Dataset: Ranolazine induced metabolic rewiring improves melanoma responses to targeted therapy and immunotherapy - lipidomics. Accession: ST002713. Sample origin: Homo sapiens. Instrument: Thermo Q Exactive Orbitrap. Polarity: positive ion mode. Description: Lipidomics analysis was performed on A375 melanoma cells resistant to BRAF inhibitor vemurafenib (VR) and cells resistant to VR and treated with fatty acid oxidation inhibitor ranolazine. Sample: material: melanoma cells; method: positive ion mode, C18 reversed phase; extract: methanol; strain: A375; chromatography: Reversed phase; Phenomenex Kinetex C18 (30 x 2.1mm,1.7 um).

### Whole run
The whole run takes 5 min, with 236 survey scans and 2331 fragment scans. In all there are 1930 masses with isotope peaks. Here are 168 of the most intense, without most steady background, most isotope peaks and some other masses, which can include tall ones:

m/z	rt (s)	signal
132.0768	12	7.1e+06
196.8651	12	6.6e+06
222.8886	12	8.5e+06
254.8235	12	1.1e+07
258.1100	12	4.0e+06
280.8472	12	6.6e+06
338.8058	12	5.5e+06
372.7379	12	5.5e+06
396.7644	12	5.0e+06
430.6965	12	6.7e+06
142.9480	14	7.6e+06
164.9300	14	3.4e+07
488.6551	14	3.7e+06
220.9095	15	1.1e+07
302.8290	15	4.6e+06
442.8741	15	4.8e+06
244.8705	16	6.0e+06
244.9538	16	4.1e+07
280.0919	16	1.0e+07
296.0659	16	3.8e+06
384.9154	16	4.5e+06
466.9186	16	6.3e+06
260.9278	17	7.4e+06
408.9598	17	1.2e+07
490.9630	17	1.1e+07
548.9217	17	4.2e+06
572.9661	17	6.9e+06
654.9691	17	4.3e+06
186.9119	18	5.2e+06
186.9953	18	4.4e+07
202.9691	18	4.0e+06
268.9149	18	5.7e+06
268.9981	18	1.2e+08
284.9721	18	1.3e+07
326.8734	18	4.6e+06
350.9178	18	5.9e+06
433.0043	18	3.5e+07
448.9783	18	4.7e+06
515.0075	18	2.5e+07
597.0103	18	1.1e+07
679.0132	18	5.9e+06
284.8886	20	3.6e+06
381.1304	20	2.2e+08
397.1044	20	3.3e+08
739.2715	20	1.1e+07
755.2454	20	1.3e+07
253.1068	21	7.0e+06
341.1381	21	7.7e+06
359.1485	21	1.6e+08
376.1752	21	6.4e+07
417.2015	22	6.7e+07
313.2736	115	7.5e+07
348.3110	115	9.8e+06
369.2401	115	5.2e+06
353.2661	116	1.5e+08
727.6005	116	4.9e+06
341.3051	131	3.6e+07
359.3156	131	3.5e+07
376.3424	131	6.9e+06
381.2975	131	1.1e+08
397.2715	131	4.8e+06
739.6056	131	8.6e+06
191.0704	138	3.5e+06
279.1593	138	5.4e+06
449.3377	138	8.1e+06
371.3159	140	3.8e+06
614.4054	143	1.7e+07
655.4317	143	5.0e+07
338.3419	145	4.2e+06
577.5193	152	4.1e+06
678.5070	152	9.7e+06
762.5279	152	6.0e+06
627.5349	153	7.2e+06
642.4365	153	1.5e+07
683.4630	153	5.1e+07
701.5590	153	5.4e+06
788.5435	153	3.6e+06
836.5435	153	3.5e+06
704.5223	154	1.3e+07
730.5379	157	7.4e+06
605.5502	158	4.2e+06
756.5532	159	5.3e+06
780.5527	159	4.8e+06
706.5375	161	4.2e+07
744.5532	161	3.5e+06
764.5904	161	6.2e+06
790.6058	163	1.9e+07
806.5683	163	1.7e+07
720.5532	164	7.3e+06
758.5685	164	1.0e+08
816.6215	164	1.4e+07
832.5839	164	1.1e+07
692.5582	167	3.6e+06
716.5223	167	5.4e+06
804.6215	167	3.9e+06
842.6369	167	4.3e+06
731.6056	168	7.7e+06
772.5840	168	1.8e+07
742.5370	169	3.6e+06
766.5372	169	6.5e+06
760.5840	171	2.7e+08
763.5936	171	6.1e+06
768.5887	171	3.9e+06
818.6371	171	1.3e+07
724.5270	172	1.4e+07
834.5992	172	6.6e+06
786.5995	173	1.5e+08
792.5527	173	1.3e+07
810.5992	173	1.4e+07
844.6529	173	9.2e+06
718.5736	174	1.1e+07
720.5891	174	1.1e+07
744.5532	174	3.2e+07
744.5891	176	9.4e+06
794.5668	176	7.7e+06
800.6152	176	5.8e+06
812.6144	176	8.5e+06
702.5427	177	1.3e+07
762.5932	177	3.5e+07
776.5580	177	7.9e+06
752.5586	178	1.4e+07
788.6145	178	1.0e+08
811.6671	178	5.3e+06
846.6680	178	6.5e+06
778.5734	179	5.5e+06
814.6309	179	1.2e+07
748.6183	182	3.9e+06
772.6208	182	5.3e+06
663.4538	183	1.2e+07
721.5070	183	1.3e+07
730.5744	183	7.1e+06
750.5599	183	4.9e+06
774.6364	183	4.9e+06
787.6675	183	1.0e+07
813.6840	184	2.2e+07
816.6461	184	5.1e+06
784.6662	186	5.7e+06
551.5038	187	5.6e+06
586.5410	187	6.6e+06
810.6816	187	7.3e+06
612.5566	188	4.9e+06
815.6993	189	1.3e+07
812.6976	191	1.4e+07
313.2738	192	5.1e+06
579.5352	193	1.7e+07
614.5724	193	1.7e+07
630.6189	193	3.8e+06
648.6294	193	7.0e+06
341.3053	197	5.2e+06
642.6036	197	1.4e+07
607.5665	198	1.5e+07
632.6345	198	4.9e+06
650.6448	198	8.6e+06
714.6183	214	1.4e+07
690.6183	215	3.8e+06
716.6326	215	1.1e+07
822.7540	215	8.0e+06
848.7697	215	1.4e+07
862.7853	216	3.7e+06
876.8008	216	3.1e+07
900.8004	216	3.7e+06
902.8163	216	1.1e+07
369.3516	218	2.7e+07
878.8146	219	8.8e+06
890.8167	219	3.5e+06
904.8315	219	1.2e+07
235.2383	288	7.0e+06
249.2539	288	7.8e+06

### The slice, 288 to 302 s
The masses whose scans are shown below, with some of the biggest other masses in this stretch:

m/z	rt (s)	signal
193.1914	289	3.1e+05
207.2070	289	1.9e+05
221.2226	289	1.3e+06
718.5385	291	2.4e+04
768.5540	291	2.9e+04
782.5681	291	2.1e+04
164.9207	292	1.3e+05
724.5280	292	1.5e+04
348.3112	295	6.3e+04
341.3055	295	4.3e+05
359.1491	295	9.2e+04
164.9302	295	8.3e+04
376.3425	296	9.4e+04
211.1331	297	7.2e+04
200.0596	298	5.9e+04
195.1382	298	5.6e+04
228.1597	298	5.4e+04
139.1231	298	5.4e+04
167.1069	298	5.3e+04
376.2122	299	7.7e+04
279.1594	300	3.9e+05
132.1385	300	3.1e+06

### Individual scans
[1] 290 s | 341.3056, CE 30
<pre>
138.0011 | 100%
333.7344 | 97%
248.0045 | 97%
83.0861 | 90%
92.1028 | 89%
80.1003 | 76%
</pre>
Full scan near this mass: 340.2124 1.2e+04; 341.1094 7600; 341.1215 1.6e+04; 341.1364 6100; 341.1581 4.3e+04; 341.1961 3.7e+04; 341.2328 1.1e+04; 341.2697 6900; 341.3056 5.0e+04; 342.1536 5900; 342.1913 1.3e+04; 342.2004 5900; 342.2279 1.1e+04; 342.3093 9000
Ion formula C21H41O3+; adduct and structure open. This scan alone may not settle the call. Much of the strong signal is not assigned to this ion. The spectrum may be mixed.

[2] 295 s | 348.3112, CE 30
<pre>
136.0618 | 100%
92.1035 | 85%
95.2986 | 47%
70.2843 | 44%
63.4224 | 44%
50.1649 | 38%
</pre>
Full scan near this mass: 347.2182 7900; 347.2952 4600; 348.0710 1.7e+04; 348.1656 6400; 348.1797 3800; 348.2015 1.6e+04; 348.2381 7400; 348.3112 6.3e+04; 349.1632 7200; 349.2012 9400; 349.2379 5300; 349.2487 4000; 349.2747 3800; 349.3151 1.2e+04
Ion formula C19H42NO4+; adduct and structure open. This ion alone may not settle the call. Much of the strong signal is not assigned to this ion.

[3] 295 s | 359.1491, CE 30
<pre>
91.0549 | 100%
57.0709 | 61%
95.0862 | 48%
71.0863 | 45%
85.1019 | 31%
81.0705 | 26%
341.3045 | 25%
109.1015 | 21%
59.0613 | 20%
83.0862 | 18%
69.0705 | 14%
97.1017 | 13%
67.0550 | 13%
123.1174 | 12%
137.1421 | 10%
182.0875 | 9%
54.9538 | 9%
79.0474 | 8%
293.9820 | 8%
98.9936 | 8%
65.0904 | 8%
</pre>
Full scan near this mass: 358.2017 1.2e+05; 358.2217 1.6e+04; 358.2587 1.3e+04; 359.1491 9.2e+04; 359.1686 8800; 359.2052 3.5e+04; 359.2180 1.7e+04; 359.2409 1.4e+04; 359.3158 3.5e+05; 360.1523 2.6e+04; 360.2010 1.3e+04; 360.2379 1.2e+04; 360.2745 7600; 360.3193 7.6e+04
Ion formula probably C20H23O6+. This ion alone may not settle the call. Confidence 0.73. The spectrum may be mixed.
Annotated peaks:
57.0709: C4H9+
67.0550: C5H7+
69.0705: C5H9+
71.0863: C5H11+
81.0705: C6H9+
83.0862: C6H11+
85.1019: C6H13+
91.0549: C7H7+
95.0862: C7H11+
97.1017: C7H13+
109.1015: C8H13+
123.1174: C9H15+

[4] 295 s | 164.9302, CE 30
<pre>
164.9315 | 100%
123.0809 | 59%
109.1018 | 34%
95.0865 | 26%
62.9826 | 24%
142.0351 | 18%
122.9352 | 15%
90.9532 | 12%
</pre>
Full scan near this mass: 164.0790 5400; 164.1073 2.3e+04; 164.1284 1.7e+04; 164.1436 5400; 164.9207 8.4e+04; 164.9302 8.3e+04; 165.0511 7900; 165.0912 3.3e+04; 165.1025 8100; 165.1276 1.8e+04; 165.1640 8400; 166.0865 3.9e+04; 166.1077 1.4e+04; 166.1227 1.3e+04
Not annotated. The spectrum may be mixed.

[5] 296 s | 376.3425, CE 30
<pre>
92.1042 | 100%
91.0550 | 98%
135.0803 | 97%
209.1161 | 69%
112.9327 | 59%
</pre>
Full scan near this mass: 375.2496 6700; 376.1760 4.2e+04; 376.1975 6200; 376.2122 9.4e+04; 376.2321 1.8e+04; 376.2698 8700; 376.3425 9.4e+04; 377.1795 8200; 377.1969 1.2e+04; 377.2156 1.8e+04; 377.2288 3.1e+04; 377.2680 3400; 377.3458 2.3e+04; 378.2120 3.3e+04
Ion formula C21H46NO4+; adduct and structure open. This scan alone may not settle the call. Much of the strong signal is not assigned to this ion. The spectrum may be mixed.

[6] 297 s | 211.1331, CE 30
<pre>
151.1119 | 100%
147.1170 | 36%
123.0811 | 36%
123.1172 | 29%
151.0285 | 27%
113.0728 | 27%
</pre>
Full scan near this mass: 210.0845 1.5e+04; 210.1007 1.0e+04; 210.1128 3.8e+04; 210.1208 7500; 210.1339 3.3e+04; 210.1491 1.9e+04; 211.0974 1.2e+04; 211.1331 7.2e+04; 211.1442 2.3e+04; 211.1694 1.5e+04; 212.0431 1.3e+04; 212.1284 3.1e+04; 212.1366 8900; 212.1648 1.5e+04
Ion formula C12H19O3+; adduct and structure open. Confidence 0.97.
Annotated peaks:
123.0811: C8H11O+ (C4H8O2 lost)
123.1172: C9H15+ (C3H4O3 lost)
147.1170: C11H15+ (CH2O2 + H2O lost)
151.1119: C10H15O+ (C2H4O2 lost)

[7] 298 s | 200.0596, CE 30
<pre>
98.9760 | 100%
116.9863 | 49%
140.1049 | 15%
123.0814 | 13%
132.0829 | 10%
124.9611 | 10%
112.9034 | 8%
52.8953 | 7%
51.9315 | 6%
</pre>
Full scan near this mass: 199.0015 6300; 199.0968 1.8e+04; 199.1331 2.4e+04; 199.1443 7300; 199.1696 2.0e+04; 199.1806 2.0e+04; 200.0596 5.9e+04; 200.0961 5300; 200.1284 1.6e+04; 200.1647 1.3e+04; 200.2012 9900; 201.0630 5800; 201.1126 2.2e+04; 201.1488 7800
Probably not a sample metabolite as such: calcium adduct ion, CaC7H14NO3+. This scan alone may not settle the call. Confidence 0.77. The spectrum may be mixed.

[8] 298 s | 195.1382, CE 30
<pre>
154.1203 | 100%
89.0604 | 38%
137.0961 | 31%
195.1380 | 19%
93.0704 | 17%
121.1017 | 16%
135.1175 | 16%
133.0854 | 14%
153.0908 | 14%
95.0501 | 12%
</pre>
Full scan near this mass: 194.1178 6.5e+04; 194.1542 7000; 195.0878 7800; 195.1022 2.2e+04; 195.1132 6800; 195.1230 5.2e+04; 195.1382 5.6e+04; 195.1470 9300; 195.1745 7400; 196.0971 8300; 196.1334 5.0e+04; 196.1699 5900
C12H19O2+; most likely C12H18O2 as [M+H]+. No structure assigned. Confidence 0.95. The spectrum may be mixed.
Annotated peaks:
93.0704: C7H9+
95.0501: C6H7O+
121.1017: C9H13+ (C3H6O2 lost)
135.1175: C10H15+ (C2H4O2 lost)
137.0961: C9H13O+ (C3H6O lost)
195.1380: C12H19O2+ (precursor)

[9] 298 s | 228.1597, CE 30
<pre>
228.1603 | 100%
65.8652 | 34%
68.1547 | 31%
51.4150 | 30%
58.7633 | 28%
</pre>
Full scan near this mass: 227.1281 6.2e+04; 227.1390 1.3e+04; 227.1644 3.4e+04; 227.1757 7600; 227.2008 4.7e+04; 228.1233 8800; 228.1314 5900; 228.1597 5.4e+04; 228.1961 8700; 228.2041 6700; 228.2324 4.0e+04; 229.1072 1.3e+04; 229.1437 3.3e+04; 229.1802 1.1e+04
Ion formula probably C12H22NO3+. This scan alone may not settle the call. The spectrum may be mixed.

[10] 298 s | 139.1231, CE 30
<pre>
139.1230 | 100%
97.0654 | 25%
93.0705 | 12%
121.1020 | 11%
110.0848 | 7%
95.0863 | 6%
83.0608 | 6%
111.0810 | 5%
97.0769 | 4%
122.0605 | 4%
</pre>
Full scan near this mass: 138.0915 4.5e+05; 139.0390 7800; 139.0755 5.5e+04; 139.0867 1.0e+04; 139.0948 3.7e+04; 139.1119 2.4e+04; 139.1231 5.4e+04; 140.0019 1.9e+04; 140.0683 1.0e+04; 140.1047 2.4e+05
C8H15N2+; most likely C8H14N2 as [M+H]+. No structure assigned. The spectrum may be mixed.

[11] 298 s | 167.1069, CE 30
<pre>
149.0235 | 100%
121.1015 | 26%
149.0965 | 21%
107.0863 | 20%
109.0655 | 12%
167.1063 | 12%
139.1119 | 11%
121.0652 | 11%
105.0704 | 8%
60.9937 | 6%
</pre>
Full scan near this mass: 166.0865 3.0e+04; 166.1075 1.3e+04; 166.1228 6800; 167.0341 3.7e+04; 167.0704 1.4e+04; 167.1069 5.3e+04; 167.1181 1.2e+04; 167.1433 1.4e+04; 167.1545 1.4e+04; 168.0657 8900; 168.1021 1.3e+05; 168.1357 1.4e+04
Ion formula C10H15O2+; adduct and structure open. Confidence 1.00. The spectrum may be mixed.
Annotated peaks:
105.0704: C8H9+ (C2H6O2 lost)
107.0863: C8H11+ (C2H4O2 lost)
109.0655: C7H9O+ (C3H6O lost)
121.0652: C8H9O+ (C2H6O lost)
121.1015: C9H13+ (CH2O2 lost)
139.1119: C9H15O+ (CO lost)
149.0965: C10H13O+ (H2O lost)
167.1063: C10H15O2+ (precursor)

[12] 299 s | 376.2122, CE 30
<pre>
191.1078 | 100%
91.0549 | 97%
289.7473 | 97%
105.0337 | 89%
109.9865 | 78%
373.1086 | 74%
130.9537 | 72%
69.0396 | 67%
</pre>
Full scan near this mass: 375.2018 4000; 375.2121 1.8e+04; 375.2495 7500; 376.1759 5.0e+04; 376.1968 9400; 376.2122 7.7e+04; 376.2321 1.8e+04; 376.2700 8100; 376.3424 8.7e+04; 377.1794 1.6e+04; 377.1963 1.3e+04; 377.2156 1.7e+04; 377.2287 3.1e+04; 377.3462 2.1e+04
Ion formula probably C21H30NO5+. The spectrum may be mixed.

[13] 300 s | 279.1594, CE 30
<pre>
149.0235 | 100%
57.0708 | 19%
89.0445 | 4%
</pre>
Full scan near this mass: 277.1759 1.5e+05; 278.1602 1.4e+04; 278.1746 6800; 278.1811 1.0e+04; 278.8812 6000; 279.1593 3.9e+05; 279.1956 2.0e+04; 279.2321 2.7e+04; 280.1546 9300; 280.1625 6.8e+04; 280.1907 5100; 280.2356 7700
[M+H]+ of C16H22O4; a weak lead is Dibutyl phthalate, CCCCOC(=O)c1ccccc1C(=O)OCCCC or something close to it. Confidence 0.53. Class: Benzene and substituted derivatives.
Annotated peaks:
57.0708: C4H9+
149.0235: C8H5O3+

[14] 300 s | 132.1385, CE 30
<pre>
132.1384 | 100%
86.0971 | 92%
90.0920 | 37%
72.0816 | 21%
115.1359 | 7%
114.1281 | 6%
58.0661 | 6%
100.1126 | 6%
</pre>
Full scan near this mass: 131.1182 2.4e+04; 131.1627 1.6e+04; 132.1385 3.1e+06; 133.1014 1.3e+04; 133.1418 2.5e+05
Ion formula C7H18NO+; adduct and structure open. Confidence 1.00. Class: Organonitrogen compounds.
Annotated peaks:
58.0661: C3H8N+ (C4H10O lost)
72.0816: C4H10N+ (C3H8O lost)
86.0971: C5H12N+ (C2H6O lost)
90.0920: C4H12NO+ (C3H6 lost)
100.1126: C6H14N+ (CH4O lost)
114.1281: C7H16N+ (H2O lost)
132.1384: C7H18NO+ (precursor)

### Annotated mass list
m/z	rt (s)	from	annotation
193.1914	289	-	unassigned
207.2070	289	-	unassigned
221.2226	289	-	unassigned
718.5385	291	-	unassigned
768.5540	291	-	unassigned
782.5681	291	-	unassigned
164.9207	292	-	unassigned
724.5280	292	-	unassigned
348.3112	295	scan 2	probably C19H42NO4+ (the spectrum may be mixed)
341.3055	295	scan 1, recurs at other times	probably C21H41O3+ (the spectrum may be mixed) (perhaps background, or a peak's tail)
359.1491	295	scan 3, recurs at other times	tentatively C20H23O6+ (the spectrum may be mixed) (perhaps background, or a peak's tail)
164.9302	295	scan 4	unassigned
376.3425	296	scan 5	probably C21H46NO4+ (the spectrum may be mixed)
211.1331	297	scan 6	C12H19O3+
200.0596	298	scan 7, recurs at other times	probably a calcium adduct ion (perhaps background, or a peak's tail)
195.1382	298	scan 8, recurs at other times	probably C12H18O2 [M+H]+ (the spectrum may be mixed) (perhaps background, or a peak's tail)
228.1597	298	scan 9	tentatively C12H22NO3+ (the spectrum may be mixed)
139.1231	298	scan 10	probably C8H14N2 [M+H]+ (the spectrum may be mixed)
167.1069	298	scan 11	C10H15O2+ (the spectrum may be mixed)
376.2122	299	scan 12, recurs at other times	tentatively C21H30NO5+ (the spectrum may be mixed) (perhaps background, or a peak's tail)
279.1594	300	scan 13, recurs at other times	tentatively Dibutyl phthalate or an isomer, C16H22O4 [M+H]+, usually a lab contaminant (perhaps background, or a peak's tail)
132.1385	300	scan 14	C7H18NO+